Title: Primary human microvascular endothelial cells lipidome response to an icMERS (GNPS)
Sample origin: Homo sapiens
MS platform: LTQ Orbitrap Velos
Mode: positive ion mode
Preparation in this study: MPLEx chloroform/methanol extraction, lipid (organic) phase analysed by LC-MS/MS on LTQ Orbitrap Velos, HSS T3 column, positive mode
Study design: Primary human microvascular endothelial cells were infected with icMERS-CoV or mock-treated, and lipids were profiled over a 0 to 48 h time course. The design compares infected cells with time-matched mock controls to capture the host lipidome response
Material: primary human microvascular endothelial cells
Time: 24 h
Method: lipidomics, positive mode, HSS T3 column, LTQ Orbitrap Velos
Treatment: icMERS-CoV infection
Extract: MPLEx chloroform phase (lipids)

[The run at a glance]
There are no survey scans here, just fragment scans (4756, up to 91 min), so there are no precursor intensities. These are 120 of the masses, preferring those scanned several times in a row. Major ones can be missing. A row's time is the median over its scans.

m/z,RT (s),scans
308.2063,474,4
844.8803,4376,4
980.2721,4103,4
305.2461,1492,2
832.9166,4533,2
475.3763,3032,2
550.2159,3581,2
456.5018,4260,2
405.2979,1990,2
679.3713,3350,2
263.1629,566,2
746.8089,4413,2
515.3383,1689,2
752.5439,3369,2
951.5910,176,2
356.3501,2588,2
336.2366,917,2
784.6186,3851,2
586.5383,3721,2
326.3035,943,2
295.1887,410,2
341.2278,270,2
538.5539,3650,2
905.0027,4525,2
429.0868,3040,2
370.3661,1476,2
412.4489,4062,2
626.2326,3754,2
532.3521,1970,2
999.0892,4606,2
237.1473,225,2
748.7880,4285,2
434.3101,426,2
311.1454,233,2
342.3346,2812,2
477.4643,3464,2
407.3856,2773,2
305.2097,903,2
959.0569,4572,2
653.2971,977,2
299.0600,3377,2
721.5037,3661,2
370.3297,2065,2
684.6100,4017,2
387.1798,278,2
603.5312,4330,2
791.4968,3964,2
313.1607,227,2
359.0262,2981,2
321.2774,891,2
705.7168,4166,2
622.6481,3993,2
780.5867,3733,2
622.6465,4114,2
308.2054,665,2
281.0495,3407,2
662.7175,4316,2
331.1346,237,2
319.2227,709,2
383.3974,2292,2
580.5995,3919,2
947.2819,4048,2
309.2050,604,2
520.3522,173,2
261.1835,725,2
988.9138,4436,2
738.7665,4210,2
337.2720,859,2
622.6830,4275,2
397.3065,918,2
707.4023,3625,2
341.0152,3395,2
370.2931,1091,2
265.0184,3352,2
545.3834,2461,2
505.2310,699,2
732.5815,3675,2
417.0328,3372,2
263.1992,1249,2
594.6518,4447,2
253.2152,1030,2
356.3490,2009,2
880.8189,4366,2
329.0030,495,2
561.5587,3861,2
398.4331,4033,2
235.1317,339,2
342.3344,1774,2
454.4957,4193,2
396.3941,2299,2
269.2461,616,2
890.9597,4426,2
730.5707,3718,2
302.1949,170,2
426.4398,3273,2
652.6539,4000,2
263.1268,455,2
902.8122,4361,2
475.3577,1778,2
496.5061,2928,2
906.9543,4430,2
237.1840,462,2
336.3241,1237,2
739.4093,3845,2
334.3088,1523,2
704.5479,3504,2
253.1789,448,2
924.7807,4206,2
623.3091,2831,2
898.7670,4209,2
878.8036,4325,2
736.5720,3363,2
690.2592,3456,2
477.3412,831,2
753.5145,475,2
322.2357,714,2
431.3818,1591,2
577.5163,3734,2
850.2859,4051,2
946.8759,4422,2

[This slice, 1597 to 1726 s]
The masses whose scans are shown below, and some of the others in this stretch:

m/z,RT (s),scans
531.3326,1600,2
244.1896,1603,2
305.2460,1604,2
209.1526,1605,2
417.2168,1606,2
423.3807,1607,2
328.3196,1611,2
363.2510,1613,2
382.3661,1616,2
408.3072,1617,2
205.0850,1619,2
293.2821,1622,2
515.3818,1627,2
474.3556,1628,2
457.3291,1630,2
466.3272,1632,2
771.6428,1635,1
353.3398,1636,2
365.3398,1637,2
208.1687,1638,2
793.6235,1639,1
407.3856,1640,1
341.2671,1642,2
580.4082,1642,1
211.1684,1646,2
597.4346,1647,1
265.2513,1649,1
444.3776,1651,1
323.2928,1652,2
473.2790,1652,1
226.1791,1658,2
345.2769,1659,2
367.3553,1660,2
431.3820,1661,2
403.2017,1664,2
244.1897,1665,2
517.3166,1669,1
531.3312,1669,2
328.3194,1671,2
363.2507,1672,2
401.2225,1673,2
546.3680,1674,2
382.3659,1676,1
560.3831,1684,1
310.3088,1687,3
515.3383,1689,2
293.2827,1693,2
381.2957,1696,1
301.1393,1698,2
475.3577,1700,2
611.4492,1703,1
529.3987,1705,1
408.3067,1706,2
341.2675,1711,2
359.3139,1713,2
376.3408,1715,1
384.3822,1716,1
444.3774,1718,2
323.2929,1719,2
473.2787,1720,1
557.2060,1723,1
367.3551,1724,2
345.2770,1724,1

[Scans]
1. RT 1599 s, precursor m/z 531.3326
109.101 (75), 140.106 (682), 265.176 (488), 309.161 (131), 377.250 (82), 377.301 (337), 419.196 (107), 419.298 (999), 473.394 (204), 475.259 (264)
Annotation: Low-mass fragments fit 140.106 C8H14NO+, 109.101 C8H13+.

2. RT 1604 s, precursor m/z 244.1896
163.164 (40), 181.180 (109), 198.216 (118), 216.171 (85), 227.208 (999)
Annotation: Ion formula C13H26NO3+; adduct and structure open. A better scan would help confirm this. Much of the strong signal is not assigned to this ion.

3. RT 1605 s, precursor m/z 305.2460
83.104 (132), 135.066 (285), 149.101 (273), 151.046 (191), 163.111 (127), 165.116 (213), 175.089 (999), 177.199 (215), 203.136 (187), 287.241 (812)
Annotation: Low-mass fragments fit 163.111 C11H15O+, 135.066 C6H7N4+.

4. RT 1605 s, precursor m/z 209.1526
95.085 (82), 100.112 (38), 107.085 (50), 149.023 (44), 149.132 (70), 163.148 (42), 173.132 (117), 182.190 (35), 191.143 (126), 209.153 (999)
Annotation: C13H21O2+; most likely C13H20O2 as [M+H]+. No structure assigned. Estimated probability 0.75.
Peak assignments: m/z 95.085 C7H11+ | m/z 107.085 C8H11+ | m/z 149.132 C11H17+ loss of C2H4O2 | m/z 163.148 C12H19+ loss of CH2O2 | m/z 173.132 C13H17+ loss of 2 H2O | m/z 191.143 C13H19O+ loss of H2O | m/z 209.153 C13H21O2+ (precursor)

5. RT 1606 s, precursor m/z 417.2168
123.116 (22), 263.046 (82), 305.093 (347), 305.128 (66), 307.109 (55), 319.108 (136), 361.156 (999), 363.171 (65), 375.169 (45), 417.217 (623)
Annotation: Precursor loses C4H8 to 361.156. Tentative formulas, best first: C24H34O4P+, score 0.83; C25H34ClO3+, score 0.09. The first would be C24H33O4P as [M+H]+. If C24H34O4P+: fragments: 375.169 C21H28O4P+, 363.171 C20H28O4P+, 361.156 C20H26O4P+, 319.108 C17H20O4P+, 307.109 C16H20O4P+, 305.128 C17H22O3P+, 305.093 C16H18O4P+, 263.046 C13H12O4P+.

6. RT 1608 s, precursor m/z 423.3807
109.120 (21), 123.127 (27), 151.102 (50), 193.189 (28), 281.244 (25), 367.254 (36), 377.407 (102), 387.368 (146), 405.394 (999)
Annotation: Ion formula C27H51O3+; adduct and structure open. A better scan would help confirm this. Much of the strong signal is not assigned to this ion.

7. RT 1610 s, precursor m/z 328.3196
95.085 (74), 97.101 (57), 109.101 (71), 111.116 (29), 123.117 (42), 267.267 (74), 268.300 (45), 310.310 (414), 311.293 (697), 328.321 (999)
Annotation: Tentatively NAE 18:0, CCCCCCCCCCCCCCCCCC(=O)NCCO or a related isomer (C20H41NO2, [M+H]+). Estimated probability 0.70.
Peak assignments: m/z 95.085 C7H11+ | m/z 97.101 C7H13+ | m/z 109.101 C8H13+ | m/z 111.116 C8H15+ | m/z 123.117 C9H15+ | m/z 267.267 C18H35O+ loss of C2H7NO | m/z 268.300 C18H38N+ loss of C2H4O2 | m/z 310.310 C20H40NO+ loss of H2O | m/z 311.293 C20H39O2+ loss of NH3 | m/z 328.321 C20H42NO2+ (precursor)

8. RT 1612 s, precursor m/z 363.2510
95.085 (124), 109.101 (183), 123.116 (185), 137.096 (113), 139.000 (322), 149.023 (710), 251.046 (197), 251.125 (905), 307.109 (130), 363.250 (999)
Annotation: Low-mass fragments fit 137.096 C9H13O+, 123.116 C9H15+, 109.101 C8H13+, 95.085 C7H11+.

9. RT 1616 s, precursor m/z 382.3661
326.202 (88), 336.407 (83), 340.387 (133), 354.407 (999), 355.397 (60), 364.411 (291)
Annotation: Best ion formula, uncertain: C24H48NO2+.

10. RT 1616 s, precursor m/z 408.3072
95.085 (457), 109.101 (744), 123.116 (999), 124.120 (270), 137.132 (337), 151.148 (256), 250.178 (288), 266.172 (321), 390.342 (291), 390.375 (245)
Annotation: Low-mass fragments fit 151.148 C11H19+, 137.132 C10H17+, 123.116 C9H15+, 109.101 C8H13+, 95.085 C7H11+.

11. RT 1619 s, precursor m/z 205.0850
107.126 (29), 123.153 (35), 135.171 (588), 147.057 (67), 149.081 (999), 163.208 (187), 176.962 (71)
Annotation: Best ion formula, uncertain: C12H13O3+. A better scan would help confirm this. Much of the strong signal is not assigned to this ion.

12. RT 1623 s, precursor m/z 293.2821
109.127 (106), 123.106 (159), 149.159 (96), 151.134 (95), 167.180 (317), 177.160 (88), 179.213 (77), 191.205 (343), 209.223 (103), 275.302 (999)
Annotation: Ion formula C20H37O+; adduct and structure open. A better scan would help confirm this. Much of the strong signal is not assigned to this ion.

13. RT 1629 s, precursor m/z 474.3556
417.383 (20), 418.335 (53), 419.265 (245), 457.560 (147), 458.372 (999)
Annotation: Best ion formula, uncertain: C29H48NO4+. A better scan would help confirm this. Much of the strong signal is not assigned to this ion.

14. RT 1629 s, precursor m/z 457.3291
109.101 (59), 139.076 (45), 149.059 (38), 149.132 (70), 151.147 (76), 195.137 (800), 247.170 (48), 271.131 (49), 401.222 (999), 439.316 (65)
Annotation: Best ion formula, uncertain: C29H45O4+. A better scan would help confirm this.

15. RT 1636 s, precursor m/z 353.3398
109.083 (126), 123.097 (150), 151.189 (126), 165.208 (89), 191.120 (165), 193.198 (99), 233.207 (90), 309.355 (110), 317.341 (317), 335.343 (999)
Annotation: Ion formula C23H45O2+; adduct and structure open. A better scan would help confirm this. Much of the strong signal is not assigned to this ion.

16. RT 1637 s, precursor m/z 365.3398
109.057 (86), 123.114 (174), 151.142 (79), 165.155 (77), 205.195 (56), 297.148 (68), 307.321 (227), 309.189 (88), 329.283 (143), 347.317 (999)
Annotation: Ion formula C24H45O2+; adduct and structure open. A better scan would help confirm this. Much of the strong signal is not assigned to this ion.

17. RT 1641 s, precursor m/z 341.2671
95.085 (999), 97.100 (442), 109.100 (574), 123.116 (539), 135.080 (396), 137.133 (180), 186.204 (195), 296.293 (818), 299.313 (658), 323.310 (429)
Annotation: [M+H]+ of C20H36O4; best candidate, uncertain: Bis(2-ethylhexyl), CCCCC(CC)COC(=O)C=CC(=O)OCC(CC)CCCC. This ion alone may not settle the call. Estimated probability 0.58.
Peak assignments: m/z 95.085 C7H11+ | m/z 97.100 C7H13+ | m/z 109.100 C8H13+ | m/z 123.116 C9H15+ | m/z 135.080 C9H11O+ | m/z 137.133 C10H17+

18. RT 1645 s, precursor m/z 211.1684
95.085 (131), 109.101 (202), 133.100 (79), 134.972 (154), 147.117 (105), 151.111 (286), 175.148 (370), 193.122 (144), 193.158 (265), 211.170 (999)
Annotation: C13H23O2+; most likely C13H22O2 as [M+H]+. No structure assigned. Estimated probability 0.89.
Peak assignments: m/z 95.085 C7H11+ | m/z 109.101 C8H13+ | m/z 133.100 C10H13+ | m/z 147.117 C11H15+ | m/z 151.111 C10H15O+ loss of C3H8O | m/z 175.148 C13H19+ loss of 2 H2O | m/z 193.158 C13H21O+ loss of H2O | m/z 211.170 C13H23O2+ (precursor)

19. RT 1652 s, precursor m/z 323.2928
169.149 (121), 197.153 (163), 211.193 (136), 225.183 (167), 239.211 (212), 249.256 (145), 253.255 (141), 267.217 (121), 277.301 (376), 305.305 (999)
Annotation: Ion formula C21H39O2+; adduct and structure open. A better scan would help confirm this. Much of the strong signal is not assigned to this ion.

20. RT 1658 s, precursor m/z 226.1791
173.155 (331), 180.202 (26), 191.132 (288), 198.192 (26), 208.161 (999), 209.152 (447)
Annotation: Ion formula C13H24NO2+; adduct and structure open. A better scan would help confirm this.

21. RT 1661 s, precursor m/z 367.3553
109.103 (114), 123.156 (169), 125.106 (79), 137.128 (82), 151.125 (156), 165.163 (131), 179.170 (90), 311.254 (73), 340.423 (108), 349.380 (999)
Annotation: Best ion formula, uncertain: C24H47O2+. Much of the strong signal is not assigned to this ion.

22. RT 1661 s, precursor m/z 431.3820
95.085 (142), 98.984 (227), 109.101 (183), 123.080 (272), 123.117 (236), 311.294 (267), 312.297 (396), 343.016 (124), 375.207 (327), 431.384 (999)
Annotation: Low-mass fragments fit 123.117 C9H15+, 123.080 C8H11O+, 109.101 C8H13+, 95.085 C7H11+.

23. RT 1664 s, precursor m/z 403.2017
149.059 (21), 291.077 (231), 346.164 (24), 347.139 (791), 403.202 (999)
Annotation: Best ion formula, uncertain: C23H32O4P+. Estimated probability 0.67.
Possible structures for C23H31O4P [M+H]+ (probability): Cc1cc2c(c(C(C)(C)C)c1)OP(=O)(O)Oc1c(cc(C)cc1C(C)(C)C)C2, p=46% | something else, p=54%
Peak assignments: m/z 291.077 C15H16O4P+ | m/z 347.139 C19H24O4P+ loss of C4H8 | m/z 403.202 C23H32O4P+ (precursor)

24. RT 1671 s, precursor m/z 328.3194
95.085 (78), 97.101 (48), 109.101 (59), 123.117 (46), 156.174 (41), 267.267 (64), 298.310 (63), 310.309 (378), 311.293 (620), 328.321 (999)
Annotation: Tentatively NAE 18:0, CCCCCCCCCCCCCCCCCC(=O)NCCO or a related isomer (C20H41NO2, [M+H]+). Estimated probability 0.69.
Peak assignments: m/z 95.085 C7H11+ | m/z 97.101 C7H13+ | m/z 109.101 C8H13+ | m/z 123.117 C9H15+ | m/z 156.174 C10H22N+ | m/z 267.267 C18H35O+ loss of C2H7NO | m/z 298.310 C19H40NO+ loss of CH2O | m/z 310.309 C20H40NO+ loss of H2O | m/z 311.293 C20H39O2+ loss of NH3 | m/z 328.321 C20H42NO2+ (precursor)

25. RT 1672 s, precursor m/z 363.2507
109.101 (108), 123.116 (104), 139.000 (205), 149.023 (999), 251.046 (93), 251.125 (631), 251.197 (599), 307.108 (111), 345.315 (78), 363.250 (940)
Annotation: Low-mass fragments fit 123.116 C9H15+, 109.101 C8H13+.

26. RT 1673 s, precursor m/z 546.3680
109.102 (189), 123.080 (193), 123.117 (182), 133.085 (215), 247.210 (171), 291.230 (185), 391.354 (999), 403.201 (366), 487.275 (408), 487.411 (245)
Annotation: Low-mass fragments fit 133.085 C6H13O3+, 123.117 C9H15+, 123.080 C8H11O+. Commonly read as 133.085 (polyethylene glycol unit), though other structures fit.

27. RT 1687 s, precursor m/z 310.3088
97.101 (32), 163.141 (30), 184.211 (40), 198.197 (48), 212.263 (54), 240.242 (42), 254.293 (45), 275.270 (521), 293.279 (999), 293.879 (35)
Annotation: Best ion formula, uncertain: C20H40NO+.

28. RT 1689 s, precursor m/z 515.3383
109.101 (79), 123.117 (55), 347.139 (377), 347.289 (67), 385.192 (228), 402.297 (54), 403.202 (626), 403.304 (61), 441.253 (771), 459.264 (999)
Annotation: Low-mass fragments fit 123.117 C9H15+, 109.101 C8H13+.

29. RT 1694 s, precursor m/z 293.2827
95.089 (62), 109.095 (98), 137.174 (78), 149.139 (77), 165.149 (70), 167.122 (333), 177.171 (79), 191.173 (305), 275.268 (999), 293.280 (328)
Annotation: Best ion formula, uncertain: C20H37O+.

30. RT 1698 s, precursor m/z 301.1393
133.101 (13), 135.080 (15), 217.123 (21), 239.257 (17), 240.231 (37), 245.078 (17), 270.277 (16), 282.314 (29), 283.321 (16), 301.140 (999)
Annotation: Best ion formula, uncertain: C16H22NaO4+. A better scan would help confirm this.

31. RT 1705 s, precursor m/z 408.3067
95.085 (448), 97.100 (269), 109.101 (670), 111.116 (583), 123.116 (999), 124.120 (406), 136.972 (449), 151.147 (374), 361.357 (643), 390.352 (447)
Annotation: Low-mass fragments fit 151.147 C11H19+, 123.116 C9H15+, 111.116 C8H15+, 109.101 C8H13+, 97.100 C7H13+, 95.085 C7H11+.

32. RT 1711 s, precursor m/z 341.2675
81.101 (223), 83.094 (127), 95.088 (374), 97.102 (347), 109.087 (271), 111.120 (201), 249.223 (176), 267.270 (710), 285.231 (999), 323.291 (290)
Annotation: Ion formula C20H37O4+; adduct and structure open. A better scan would help confirm this.

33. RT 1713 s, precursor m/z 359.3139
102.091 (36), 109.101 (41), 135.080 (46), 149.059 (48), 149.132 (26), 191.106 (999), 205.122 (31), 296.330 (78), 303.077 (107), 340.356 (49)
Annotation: Best ion formula, uncertain: C21H43O4+. A better scan would help confirm this.

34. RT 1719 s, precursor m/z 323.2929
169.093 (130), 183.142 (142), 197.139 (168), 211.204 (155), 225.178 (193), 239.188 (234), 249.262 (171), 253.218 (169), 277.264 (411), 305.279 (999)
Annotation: Best ion formula, uncertain: C21H39O2+. Much of the strong signal is not assigned to this ion.

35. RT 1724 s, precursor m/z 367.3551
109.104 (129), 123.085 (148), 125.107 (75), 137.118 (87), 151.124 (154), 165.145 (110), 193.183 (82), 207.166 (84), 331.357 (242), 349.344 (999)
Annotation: A weak lead: FA 24:1, C24H46O2, [M+H]+. Estimated probability 0.68.
Peak assignments: m/z 349.344 C24H45O+ loss of H2O

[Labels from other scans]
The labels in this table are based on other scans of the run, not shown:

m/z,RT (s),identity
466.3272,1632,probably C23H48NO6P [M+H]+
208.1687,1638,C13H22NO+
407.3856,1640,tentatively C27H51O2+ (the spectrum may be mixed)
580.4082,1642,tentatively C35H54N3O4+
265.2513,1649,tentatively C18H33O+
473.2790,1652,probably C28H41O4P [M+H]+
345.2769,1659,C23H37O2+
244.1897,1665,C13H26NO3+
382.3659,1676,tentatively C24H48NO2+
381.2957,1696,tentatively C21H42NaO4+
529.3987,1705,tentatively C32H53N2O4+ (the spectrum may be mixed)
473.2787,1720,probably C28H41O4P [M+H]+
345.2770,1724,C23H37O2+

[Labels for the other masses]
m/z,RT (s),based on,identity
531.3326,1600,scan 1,unlabelled
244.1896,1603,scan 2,probably C13H26NO3+ (the spectrum may be mixed)
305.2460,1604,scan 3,unlabelled
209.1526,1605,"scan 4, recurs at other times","probably C13H20O2 [M+H]+ (perhaps background, or a peak's tail)"
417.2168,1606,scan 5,unlabelled
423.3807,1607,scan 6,probably C27H51O3+ (the spectrum may be mixed)
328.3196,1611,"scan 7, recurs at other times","tentatively NAE 18:0 or an isomer, C20H41NO2 [M+H]+ (perhaps background, or a peak's tail)"
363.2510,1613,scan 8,unlabelled
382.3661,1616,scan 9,tentatively C24H48NO2+
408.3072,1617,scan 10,unlabelled
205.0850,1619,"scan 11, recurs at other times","tentatively C12H13O3+ (the spectrum may be mixed) (perhaps background, or a peak's tail)"
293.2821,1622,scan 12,probably C20H37O+ (the spectrum may be mixed)
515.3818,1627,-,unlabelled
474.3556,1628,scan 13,tentatively C29H48NO4+ (the spectrum may be mixed)
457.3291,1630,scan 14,tentatively C29H45O4+
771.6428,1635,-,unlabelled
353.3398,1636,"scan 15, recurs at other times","probably C23H45O2+ (the spectrum may be mixed) (perhaps background, or a peak's tail)"
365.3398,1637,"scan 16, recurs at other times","probably C24H45O2+ (the spectrum may be mixed) (perhaps background, or a peak's tail)"
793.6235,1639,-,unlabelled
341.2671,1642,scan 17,"tentatively Bis(2-ethylhexyl), C20H36O4 [M+H]+, usually a lab contaminant"
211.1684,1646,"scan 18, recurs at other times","probably C13H22O2 [M+H]+ (perhaps background, or a peak's tail)"
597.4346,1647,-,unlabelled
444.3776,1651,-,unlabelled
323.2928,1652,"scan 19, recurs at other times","probably C21H39O2+ (the spectrum may be mixed) (perhaps background, or a peak's tail)"
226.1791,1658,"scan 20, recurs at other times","probably C13H24NO2+ (perhaps background, or a peak's tail)"
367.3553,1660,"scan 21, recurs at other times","tentatively C24H47O2+ (the spectrum may be mixed) (perhaps background, or a peak's tail)"
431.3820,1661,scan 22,unlabelled
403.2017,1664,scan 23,tentatively C23H32O4P+
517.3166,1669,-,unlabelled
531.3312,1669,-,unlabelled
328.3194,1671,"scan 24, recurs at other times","tentatively NAE 18:0 or an isomer, C20H41NO2 [M+H]+ (perhaps background, or a peak's tail)"
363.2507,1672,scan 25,unlabelled
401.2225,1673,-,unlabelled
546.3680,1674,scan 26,unlabelled
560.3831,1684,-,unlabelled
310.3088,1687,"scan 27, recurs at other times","tentatively C20H40NO+ (perhaps background, or a peak's tail)"
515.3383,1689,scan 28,unlabelled
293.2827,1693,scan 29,tentatively C20H37O+
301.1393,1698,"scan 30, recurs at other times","tentatively C16H22NaO4+ (perhaps background, or a peak's tail)"
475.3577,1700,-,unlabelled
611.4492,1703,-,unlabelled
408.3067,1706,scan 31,unlabelled
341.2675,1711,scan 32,probably C20H37O4+
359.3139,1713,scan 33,tentatively C21H43O4+
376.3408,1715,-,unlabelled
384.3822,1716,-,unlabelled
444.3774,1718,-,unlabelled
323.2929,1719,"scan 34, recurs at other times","tentatively C21H39O2+ (the spectrum may be mixed) (perhaps background, or a peak's tail)"
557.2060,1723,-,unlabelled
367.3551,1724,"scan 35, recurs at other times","tentatively FA 24:1, C24H46O2 [M+H]+ (perhaps background, or a peak's tail)"